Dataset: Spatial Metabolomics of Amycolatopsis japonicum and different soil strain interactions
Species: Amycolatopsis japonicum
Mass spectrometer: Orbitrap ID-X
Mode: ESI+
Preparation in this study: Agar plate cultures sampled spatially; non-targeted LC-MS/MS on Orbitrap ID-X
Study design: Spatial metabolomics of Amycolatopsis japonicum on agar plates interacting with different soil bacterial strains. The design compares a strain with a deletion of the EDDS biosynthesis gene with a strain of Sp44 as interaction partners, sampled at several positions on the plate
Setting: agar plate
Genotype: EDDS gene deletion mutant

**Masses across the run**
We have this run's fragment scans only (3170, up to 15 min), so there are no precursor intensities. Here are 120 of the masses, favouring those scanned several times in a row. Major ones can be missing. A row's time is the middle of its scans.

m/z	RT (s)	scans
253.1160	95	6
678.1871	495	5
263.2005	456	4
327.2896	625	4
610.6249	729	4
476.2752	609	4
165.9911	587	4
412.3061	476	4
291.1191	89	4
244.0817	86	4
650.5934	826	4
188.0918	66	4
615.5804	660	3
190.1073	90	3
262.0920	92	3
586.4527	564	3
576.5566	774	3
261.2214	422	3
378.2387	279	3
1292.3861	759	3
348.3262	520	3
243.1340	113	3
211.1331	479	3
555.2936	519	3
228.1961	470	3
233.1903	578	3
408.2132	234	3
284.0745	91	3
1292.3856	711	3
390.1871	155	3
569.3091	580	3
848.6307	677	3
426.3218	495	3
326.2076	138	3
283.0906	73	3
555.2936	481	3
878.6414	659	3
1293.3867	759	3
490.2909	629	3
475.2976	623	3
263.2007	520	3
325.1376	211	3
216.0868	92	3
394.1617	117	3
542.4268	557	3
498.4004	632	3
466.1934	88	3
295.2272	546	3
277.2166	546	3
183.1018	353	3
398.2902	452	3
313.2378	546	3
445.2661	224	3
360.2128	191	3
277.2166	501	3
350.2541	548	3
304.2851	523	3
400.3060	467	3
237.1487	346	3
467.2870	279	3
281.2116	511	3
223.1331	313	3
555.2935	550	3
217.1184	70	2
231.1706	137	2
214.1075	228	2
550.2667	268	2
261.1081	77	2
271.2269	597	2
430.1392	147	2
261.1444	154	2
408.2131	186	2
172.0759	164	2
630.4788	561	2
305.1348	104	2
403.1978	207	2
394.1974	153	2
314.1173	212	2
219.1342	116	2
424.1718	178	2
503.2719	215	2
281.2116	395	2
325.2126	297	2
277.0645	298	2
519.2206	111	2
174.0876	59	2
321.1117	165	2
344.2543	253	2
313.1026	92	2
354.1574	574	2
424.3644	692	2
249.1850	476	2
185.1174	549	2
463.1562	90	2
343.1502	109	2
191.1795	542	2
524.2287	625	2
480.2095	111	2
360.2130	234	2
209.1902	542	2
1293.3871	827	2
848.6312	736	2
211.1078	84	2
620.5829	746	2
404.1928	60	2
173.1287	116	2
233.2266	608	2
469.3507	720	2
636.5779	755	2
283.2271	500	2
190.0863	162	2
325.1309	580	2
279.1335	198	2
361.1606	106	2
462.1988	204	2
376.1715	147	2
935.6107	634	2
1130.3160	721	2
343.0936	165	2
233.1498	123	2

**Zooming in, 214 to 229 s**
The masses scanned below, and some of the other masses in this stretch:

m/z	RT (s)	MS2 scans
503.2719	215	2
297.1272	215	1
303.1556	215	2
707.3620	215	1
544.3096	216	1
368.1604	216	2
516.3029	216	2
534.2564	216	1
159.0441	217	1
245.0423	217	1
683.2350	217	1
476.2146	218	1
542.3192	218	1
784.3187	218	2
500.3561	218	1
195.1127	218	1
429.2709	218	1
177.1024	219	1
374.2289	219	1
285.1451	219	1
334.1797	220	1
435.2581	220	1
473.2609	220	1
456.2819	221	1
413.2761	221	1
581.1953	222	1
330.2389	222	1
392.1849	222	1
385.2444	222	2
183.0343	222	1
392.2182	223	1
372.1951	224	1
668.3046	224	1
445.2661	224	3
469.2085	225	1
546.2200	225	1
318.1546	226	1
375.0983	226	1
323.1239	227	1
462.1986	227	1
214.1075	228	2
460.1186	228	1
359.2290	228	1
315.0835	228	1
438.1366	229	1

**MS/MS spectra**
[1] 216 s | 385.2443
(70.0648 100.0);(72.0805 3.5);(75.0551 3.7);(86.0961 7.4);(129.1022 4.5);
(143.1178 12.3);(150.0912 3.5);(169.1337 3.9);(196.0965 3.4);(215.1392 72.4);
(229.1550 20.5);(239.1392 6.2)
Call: Likely formula C18H32N4O5 ([M+H]+, ion C18H33N4O5+). (p = 0.97). Likely class: Polypeptides.
Peaks: m/z 70.0648 C4H8N+; m/z 86.0961 C5H12N+; m/z 129.1022 C6H13N2O+; m/z 143.1178 C7H15N2O+; m/z 215.1392 C10H19N2O3+; m/z 229.1550 C11H21N2O3+; m/z 239.1392 C12H19N2O3+
Structure candidates for C18H32N4O5 [M+H]+, most likely first: CC(C)CC(NC(=O)C1CCCN1C(=O)CNC(=O)C(N)C(C)C)C(=O)O (in silico) (0.04); CCC(C)C(NC(=O)C1CCCN1C(=O)CNC(=O)C(N)C(C)C)C(=O)O (in silico) (0.04); CCC(C)C(NC(=O)C1CCCN1C(=O)C(NC(=O)CN)C(C)C)C(=O)O (in silico) (0.03); other (0.89)

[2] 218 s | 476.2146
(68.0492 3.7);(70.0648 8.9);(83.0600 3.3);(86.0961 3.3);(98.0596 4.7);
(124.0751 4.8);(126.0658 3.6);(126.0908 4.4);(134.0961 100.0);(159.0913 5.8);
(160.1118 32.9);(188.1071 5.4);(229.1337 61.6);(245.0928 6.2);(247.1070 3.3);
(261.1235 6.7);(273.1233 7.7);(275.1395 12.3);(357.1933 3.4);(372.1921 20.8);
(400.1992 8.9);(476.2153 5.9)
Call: By mass alone: 160.1118 C11H14N+, 159.0913 C10H11N2+, 134.0961 C9H12N+, 70.0648 C4H8N+. Tentative formulas, best first: C22H30N5O7+ 0.16. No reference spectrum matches.

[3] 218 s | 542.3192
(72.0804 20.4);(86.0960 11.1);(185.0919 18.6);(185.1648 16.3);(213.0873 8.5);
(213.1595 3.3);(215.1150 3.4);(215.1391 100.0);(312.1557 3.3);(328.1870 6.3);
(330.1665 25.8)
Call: Likely formula C25H43N5O8 ([M+H]+, ion C25H44N5O8+). (p = 0.97). Likely class: Polypeptides.
Peaks: m/z 72.0804 C4H10N+; m/z 86.0960 C5H12N+; m/z 185.0919 C8H13N2O3+; m/z 185.1648 C10H21N2O+; m/z 213.0873 C9H13N2O4+; m/z 215.1391 C10H19N2O3+; m/z 328.1870 C15H26N3O5+; m/z 330.1665 C14H24N3O6+
Structure candidates for C25H43N5O8 [M+H]+, most likely first: CCC(C)C(NC(=O)C(N)C(C)C)C(=O)NC(CC(=O)O)C(=O)N1CCCC1C(=O)NC(C(=O)O)C(C)C (in silico) (0.06); CC(C)CC(NC(=O)C(N)C(C)C)C(=O)NC(CC(=O)O)C(=O)N1CCCC1C(=O)NC(C(=O)O)C(C)C (in silico) (0.04); other (0.90)

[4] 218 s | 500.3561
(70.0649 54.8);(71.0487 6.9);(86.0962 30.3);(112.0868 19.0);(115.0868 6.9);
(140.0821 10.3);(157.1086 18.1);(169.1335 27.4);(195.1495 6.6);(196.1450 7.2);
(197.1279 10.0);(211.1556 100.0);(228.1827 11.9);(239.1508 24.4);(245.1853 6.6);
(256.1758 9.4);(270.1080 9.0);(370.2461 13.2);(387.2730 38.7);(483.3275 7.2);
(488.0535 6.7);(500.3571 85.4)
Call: Likely formula C23H45N7O5 ([M+H]+, ion C23H46N7O5+). (p = 0.95).
Peaks: m/z 70.0649 C4H8N+; m/z 71.0487 C4H7O+; m/z 86.0962 C5H12N+; m/z 112.0868 C5H10N3+; m/z 115.0868 C5H11N2O+; m/z 140.0821 C6H10N3O+; m/z 157.1086 C6H13N4O+; m/z 169.1335 C9H17N2O+; m/z 195.1495 C11H19N2O+; m/z 196.1450 C10H18N3O+; m/z 197.1279 C10H17N2O2+; m/z 211.1556 C10H19N4O+; m/z 239.1508 C11H19N4O2+; m/z 245.1853 C12H25N2O3+; m/z 256.1758 C11H22N5O2+; m/z 270.1080 C11H16N3O5+; m/z 483.3275 C23H43N6O5+ (NH3 lost); m/z 500.3571 C23H46N7O5+ (precursor)

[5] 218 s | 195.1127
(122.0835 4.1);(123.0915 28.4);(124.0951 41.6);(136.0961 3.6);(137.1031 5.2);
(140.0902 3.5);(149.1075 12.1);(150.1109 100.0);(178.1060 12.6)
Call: Best ion formula, uncertain: C10H15N2O2+. Much of the strong signal is not assigned to this ion.

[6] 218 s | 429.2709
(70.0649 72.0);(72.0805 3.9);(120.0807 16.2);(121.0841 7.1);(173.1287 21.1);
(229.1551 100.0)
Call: Likely formula C20H36N4O6 ([M+H]+, ion C20H37N4O6+). (p = 0.99).
Peaks: m/z 70.0649 C4H8N+; m/z 120.0807 C8H10N+; m/z 173.1287 C8H17N2O2+; m/z 229.1551 C11H21N2O3+

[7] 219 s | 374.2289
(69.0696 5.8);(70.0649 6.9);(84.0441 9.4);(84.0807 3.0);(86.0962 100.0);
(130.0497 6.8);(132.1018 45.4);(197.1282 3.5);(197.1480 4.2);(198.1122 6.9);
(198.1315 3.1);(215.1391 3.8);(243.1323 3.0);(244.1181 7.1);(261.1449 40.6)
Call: Likely formula C17H31N3O6 ([M+H]+, ion C17H32N3O6+). (p = 0.98). Likely class: Carboxylic acids and derivatives.
Peaks: m/z 69.0696 C5H9+; m/z 70.0649 C4H8N+; m/z 84.0441 C4H6NO+; m/z 86.0962 C5H12N+; m/z 130.0497 C5H8NO3+; m/z 132.1018 C6H14NO2+; m/z 198.1122 C10H16NO3+; m/z 244.1181 C11H18NO5+; m/z 261.1449 C11H21N2O5+
Structure candidates for C17H31N3O6 [M+H]+, most likely first: CC(C)CC(N)C(=O)NC(CCC(=O)NC(CC(C)C)C(=O)O)C(=O)O (in silico) (0.09); CCC(C)C(N)C(=O)NC(CCC(=O)NC(CC(C)C)C(=O)O)C(=O)O (in silico) (0.03); other (0.88)

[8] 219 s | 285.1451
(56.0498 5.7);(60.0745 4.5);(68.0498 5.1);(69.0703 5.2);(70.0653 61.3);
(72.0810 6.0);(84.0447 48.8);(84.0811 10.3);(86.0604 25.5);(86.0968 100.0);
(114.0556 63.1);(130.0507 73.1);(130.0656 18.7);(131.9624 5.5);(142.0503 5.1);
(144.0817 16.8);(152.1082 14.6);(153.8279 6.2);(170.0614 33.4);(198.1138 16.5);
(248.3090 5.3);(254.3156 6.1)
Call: The ion is C13H21N2O5+. (p = 0.93). Likely class: Carboxylic acids and derivatives.
Peaks: m/z 56.0498 C3H6N+; m/z 68.0498 C4H6N+; m/z 69.0703 C5H9+; m/z 70.0653 C4H8N+; m/z 72.0810 C4H10N+; m/z 84.0447 C4H6NO+; m/z 84.0811 C5H10N+; m/z 86.0604 C4H8NO+; m/z 86.0968 C5H12N+; m/z 114.0556 C5H8NO2+; m/z 130.0507 C5H8NO3+; m/z 130.0656 C9H8N+; m/z 142.0503 C6H8NO3+
Structure candidates for C13H22N2O6 [M+H-H2O]+, most likely first: CC(=O)NC(CCC(=O)NC(CC(C)C)C(=O)O)C(=O)O (in silico) (0.16); other (0.84)

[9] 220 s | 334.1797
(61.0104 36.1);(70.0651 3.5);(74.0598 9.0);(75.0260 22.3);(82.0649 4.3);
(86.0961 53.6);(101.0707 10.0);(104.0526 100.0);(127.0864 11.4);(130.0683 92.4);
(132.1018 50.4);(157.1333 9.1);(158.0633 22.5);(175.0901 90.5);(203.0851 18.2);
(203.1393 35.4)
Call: Likely formula C14H27N3O4S ([M+H]+, ion C14H28N3O4S+). (p = 0.99). Likely class: Carboxylic acids and derivatives.
Peaks: m/z 61.0104 C2H5S+; m/z 74.0598 C3H8NO+; m/z 75.0260 C3H7S+; m/z 82.0649 C5H8N+; m/z 86.0961 C5H12N+; m/z 101.0707 C4H9N2O+; m/z 104.0526 C4H10NS+; m/z 127.0864 C6H11N2O+; m/z 130.0683 C6H12NS+; m/z 132.1018 C6H14NO2+; m/z 157.1333 C8H17N2O+; m/z 158.0633 C7H12NOS+; m/z 175.0901 C7H15N2OS+; m/z 203.0851 C8H15N2O2S+; m/z 203.1393 C9H19N2O3+
Structure candidates for C14H27N3O4S [M+H]+, most likely first: Met-Ala-Leu, CSCCC(N)C(=O)NC(C)C(=O)NC(CC(C)C)C(=O)O (0.20); Met-Ala-Ile, CCC(C)C(NC(=O)C(C)NC(=O)C(N)CCSC)C(=O)O (0.03); other (0.77)

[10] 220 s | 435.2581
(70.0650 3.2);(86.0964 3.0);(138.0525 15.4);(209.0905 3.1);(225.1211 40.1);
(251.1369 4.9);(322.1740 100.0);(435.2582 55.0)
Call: Likely formula C20H36N4O5 ([M+Na]+, ion C20H36N4NaO5+). (p = 0.99). Likely class: Polypeptides.
Peaks: m/z 138.0525 C5H9NNaO2+; m/z 225.1211 C9H18N2NaO3+; m/z 251.1369 C11H20N2NaO3+; m/z 322.1740 C14H25N3NaO4+; m/z 435.2582 C20H36N4NaO5+ (precursor)

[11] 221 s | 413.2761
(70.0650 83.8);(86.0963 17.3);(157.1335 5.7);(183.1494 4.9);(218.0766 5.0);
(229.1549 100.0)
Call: Appears at about the same time as scan 10, and together they fit one molecule, C20H36N4O5, as [M+Na]+ there and [M+H]+ here. So this ion is probably C20H37N4O5+.
Peaks: m/z 70.0650 C4H8N+; m/z 86.0963 C5H12N+; m/z 157.1335 C8H17N2O+; m/z 183.1494 C10H19N2O+; m/z 218.0766 C7H12N3O5+; m/z 229.1549 C11H21N2O3+

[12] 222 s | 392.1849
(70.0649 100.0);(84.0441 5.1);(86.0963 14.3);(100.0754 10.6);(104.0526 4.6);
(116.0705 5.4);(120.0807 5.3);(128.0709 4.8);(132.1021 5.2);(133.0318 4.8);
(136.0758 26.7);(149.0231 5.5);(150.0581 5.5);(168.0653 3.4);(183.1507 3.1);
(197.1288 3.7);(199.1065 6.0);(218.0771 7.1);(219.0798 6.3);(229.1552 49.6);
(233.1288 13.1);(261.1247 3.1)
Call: Tentative formulas, best first: C16H30N3O6S+ 0.52. Top candidate: [M+H]+ of C16H29N3O6S. Assuming C16H30N3O6S+: assigned ions: 233.1288 C13H17N2O2+, 229.1552 C11H21N2O3+, 219.0798 C8H15N2O3S+, 218.0771 C7H12N3O5+, 150.0581 C5H12NO2S+, 149.0231 C8H5O3+, 136.0758 C8H10NO+, 133.0318 C5H9O2S+, 132.1021 C6H14NO2+, 128.0709 C6H10NO2+, 120.0807 C8H10N+, 116.0705 C5H10NO2+, 104.0526 C4H10NS+, 100.0754 C5H10NO+, 86.0963 C5H12N+, 84.0441 C4H6NO+, 70.0649 C4H8N+. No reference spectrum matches.

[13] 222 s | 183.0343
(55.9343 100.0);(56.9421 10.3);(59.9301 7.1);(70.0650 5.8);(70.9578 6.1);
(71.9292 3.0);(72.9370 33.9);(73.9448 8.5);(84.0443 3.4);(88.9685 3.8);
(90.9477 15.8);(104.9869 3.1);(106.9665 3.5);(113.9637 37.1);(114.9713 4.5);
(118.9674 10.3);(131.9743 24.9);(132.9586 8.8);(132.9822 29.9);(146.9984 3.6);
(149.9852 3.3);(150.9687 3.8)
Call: Reads as inorganic or metal-containing ion. (p = 0.80)

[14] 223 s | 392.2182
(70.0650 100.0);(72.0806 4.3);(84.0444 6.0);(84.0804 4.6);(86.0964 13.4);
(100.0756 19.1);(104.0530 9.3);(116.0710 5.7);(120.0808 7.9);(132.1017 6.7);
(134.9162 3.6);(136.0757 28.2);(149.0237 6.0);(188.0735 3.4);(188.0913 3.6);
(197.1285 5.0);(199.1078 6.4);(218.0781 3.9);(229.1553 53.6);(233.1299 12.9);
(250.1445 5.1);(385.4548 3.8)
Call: Tentatively Tyr-Pro-Ile, CCC(C)C(NC(=O)C1CCCN1C(=O)C(N)Cc1ccc(O)cc1)C(=O)O or a related isomer (C20H29N3O5, [M+H]+). (p = 0.52).
Peaks: m/z 70.0650 C4H8N+; m/z 72.0806 C4H10N+; m/z 84.0444 C4H6NO+; m/z 84.0804 C5H10N+; m/z 86.0964 C5H12N+; m/z 100.0756 C5H10NO+; m/z 116.0710 C5H10NO2+; m/z 120.0808 C8H10N+; m/z 132.1017 C6H14NO2+; m/z 136.0757 C8H10NO+; m/z 149.0237 C8H5O3+; m/z 197.1285 C10H17N2O2+; m/z 199.1078 C9H15N2O3+; m/z 229.1553 C11H21N2O3+; m/z 250.1445 C14H20NO3+
Structure candidates for C20H29N3O5 [M+H]+, most likely first: Tyr-Pro-Ile, CCC(C)C(NC(=O)C1CCCN1C(=O)C(N)Cc1ccc(O)cc1)C(=O)O (0.18); Tyr-Pro-Leu, CC(C)CC(NC(=O)C1CCCN1C(=O)C(N)Cc1ccc(O)cc1)C(=O)O (0.18); other (0.64)

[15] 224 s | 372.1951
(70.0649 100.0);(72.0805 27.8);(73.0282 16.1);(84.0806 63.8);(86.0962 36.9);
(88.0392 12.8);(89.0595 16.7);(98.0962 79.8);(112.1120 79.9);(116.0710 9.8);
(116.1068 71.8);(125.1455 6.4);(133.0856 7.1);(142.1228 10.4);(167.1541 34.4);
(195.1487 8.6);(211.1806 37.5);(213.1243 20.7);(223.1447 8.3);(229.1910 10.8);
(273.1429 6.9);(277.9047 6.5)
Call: Best ion formula, uncertain: C17H30N3O4S+. (p = 0.68).
Peaks: m/z 70.0649 C4H8N+; m/z 72.0805 C4H10N+; m/z 73.0282 C3H5O2+; m/z 84.0806 C5H10N+; m/z 86.0962 C5H12N+; m/z 88.0392 C3H6NO2+; m/z 98.0962 C6H12N+; m/z 112.1120 C7H14N+; m/z 116.0710 C5H10NO2+; m/z 116.1068 C6H14NO+; m/z 142.1228 C8H16NO+; m/z 167.1541 C10H19N2+; m/z 195.1487 C11H19N2O+; m/z 211.1806 C12H23N2O+; m/z 223.1447 C12H19N2O2+; m/z 229.1910 C12H25N2O2+

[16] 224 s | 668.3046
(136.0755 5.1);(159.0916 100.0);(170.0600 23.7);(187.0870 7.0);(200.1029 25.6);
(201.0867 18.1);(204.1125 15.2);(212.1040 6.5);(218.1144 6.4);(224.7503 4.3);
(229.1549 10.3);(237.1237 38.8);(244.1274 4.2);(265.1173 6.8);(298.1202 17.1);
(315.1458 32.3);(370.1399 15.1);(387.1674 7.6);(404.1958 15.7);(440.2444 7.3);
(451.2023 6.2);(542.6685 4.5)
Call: Likely formula C32H41N7O9 ([M+H]+, ion C32H42N7O9+). (p = 0.99). Likely class: Polypeptides.
Peaks: m/z 136.0755 C8H10NO+; m/z 159.0916 C10H11N2+; m/z 170.0600 C11H8NO+; m/z 187.0870 C11H11N2O+; m/z 200.1029 C8H14N3O3+; m/z 201.0867 C8H13N2O4+; m/z 204.1125 C11H14N3O+; m/z 218.1144 C9H12N7+; m/z 229.1549 C11H21N2O3+; m/z 237.1237 C12H17N2O3+; m/z 265.1173 C13H17N2O4+; m/z 315.1458 C16H19N4O3+; m/z 404.1958 C24H26N3O3+; m/z 451.2023 C29H27N2O3+

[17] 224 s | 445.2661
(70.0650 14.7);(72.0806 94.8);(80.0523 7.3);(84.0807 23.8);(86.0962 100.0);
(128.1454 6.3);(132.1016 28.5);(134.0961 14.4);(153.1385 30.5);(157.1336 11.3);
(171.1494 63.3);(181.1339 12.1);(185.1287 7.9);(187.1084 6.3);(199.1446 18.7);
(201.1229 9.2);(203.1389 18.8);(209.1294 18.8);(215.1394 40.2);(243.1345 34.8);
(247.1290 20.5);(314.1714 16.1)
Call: Likely formula C20H36N4O7 ([M+H]+, ion C20H37N4O7+). (p = 0.96).
Peaks: m/z 70.0650 C4H8N+; m/z 72.0806 C4H10N+; m/z 84.0807 C5H10N+; m/z 86.0962 C5H12N+; m/z 132.1016 C6H14NO2+; m/z 134.0961 C9H12N+; m/z 153.1385 C9H17N2+; m/z 157.1336 C8H17N2O+; m/z 171.1494 C9H19N2O+; m/z 181.1339 C10H17N2O+; m/z 185.1287 C9H17N2O2+; m/z 187.1084 C8H15N2O3+; m/z 199.1446 C10H19N2O2+; m/z 201.1229 C9H17N2O3+; m/z 203.1389 C9H19N2O3+; m/z 215.1394 C10H19N2O3+; m/z 243.1345 C11H19N2O4+; m/z 247.1290 C10H19N2O5+; m/z 314.1714 C14H24N3O5+
Structure candidates for C20H36N4O7 [M+H]+, most likely first: CCC(C)C(NC(=O)C(CC(=O)O)NC(=O)C(NC(=O)C(N)C(C)C)C(C)C)C(=O)O (in silico) (0.09); CCC(C)C(NC(=O)C(NC(=O)C(N)C(C)C)C(C)C)C(=O)NC(CC(=O)O)C(=O)O (0.06); CC(C)CC(NC(=O)C(CC(=O)O)NC(=O)C(NC(=O)C(N)C(C)C)C(C)C)C(=O)O (in silico) (0.05); other (0.80)

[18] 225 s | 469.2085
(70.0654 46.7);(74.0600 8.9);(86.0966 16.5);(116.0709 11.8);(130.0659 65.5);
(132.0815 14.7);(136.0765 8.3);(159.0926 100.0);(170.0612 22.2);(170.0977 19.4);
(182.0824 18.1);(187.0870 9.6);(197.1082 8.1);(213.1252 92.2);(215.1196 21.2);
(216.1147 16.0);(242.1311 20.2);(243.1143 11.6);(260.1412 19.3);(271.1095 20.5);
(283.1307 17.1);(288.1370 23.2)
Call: The ion is C24H29N4O6+. (p = 0.99). Likely class: Polypeptides.
Peaks: m/z 70.0654 C4H8N+; m/z 74.0600 C3H8NO+; m/z 86.0966 C5H12N+; m/z 116.0709 C5H10NO2+; m/z 130.0659 C9H8N+; m/z 132.0815 C9H10N+; m/z 136.0765 C8H10NO+; m/z 187.0870 C11H11N2O+; m/z 213.1252 C13H15N3+•; m/z 216.1147 C14H16O2+•; m/z 260.1412 C16H20O3+•; m/z 271.1095 C18H13N3+•; m/z 283.1307 C16H17N3O2+•

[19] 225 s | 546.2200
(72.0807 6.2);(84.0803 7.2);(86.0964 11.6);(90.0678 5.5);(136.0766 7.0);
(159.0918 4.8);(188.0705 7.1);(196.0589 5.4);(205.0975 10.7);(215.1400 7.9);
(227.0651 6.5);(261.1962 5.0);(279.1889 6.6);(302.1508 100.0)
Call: By mass alone: 86.0964 C5H12N+, 84.0803 C5H10N+, 72.0807 C4H10N+. Formula: undetermined. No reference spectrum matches.

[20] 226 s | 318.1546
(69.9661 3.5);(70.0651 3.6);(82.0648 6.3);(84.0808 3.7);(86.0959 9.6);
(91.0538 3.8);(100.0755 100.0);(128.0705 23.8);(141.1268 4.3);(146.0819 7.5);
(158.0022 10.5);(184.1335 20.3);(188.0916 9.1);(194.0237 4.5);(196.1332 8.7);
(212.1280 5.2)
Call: The ion is C14H24NO7+. (p = 0.98).
Peaks: m/z 82.0648 C5H8N+; m/z 86.0959 C5H12N+; m/z 100.0755 C5H10NO+; m/z 128.0705 C6H10NO2+; m/z 141.1268 C9H17O+; m/z 146.0819 C6H12NO3+; m/z 184.1335 C10H18NO2+; m/z 188.0916 C8H14NO4+; m/z 196.1332 C11H18NO2+; m/z 212.1280 C11H18NO3+

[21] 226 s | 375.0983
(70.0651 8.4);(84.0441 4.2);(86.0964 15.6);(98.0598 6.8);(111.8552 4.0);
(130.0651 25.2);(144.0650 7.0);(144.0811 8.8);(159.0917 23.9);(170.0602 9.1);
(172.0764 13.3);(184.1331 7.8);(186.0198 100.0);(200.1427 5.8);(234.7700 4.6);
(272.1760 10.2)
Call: By mass alone: 159.0917 C10H11N2+, 144.0811 C10H10N+, 144.0650 C6H10NO3+, 130.0651 C9H8N+, 98.0598 C5H8NO+, 86.0964 C5H12N+, 70.0651 C4H8N+. Often a marker: 159.0917 (tryptophan immonium), 130.0651 (indole methylene), 86.0964 (leucine or isoleucine immonium); isomers are possible. Tentative formulas, best first: C16H20N2NaO5S+ 0.13. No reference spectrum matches.

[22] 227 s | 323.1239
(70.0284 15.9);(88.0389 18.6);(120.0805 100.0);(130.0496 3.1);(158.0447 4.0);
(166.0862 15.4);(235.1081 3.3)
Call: Likely formula C15H18N2O6 ([M+H]+, ion C15H19N2O6+). (p = 0.98). Likely class: Carboxylic acids and derivatives.
Peaks: m/z 70.0284 C3H4NO+; m/z 88.0389 C3H6NO2+; m/z 120.0805 C8H10N+; m/z 166.0862 C9H12NO2+
Structure candidates for C15H18N2O6 [M+H]+, most likely first: CC(=O)NC(CC(=O)O)C(=O)NC(Cc1ccccc1)C(=O)O (in silico) (0.21); other (0.79)

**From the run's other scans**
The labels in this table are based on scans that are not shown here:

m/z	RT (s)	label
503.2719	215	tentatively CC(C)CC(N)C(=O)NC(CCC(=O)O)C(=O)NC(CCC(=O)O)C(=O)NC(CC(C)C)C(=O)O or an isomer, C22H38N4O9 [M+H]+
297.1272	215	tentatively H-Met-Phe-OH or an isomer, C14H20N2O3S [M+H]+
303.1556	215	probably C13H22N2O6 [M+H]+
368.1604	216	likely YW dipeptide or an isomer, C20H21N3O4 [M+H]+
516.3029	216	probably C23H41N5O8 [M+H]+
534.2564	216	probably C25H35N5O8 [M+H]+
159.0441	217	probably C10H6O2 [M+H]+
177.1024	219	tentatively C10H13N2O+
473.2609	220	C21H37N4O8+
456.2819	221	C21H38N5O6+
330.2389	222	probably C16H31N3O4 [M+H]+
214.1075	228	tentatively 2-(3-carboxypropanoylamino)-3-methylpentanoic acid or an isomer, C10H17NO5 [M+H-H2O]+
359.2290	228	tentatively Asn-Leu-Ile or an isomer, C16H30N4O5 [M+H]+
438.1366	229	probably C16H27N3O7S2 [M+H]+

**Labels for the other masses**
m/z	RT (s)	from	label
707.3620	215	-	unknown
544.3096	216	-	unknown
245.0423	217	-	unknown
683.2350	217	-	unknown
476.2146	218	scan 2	unknown
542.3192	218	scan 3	probably C25H43N5O8 [M+H]+
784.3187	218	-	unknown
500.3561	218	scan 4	probably C23H45N7O5 [M+H]+
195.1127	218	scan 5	tentatively C10H15N2O2+ (the spectrum may be mixed)
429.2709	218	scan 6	probably C20H36N4O6 [M+H]+
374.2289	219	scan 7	probably C17H31N3O6 [M+H]+
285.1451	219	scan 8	C13H21N2O5+
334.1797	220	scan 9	probably C14H27N3O4S [M+H]+
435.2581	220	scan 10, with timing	probably [M+Na]+ of the molecule that gives 413.2761 (C20H36N4O5)
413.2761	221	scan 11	probably C20H36N4O5 [M+H]+
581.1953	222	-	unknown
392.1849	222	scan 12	unknown
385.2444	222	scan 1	probably C18H32N4O5 [M+H]+
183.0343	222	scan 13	probably an inorganic or metal-containing ion
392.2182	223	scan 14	tentatively Tyr-Pro-Ile or an isomer, C20H29N3O5 [M+H]+
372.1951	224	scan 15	tentatively C17H30N3O4S+
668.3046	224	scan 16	probably C32H41N7O9 [M+H]+
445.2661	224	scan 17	probably C20H36N4O7 [M+H]+
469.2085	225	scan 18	C24H29N4O6+
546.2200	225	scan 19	unknown
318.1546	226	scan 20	C14H24NO7+
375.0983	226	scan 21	unknown
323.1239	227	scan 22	probably C15H18N2O6 [M+H]+
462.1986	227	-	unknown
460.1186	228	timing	probably [M+Na]+ of the molecule that gives 438.1366 (C16H27N3O7S2)
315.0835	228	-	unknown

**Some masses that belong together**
- At 221 s, 2 masses probably come from one molecule, C20H36N4O5: 413.2761 [M+H]+ and 435.2581 [M+Na]+.
- At 229 s, 2 masses probably come from one molecule, C16H27N3O7S2: 438.1366 [M+H]+ and 460.1186 [M+Na]+.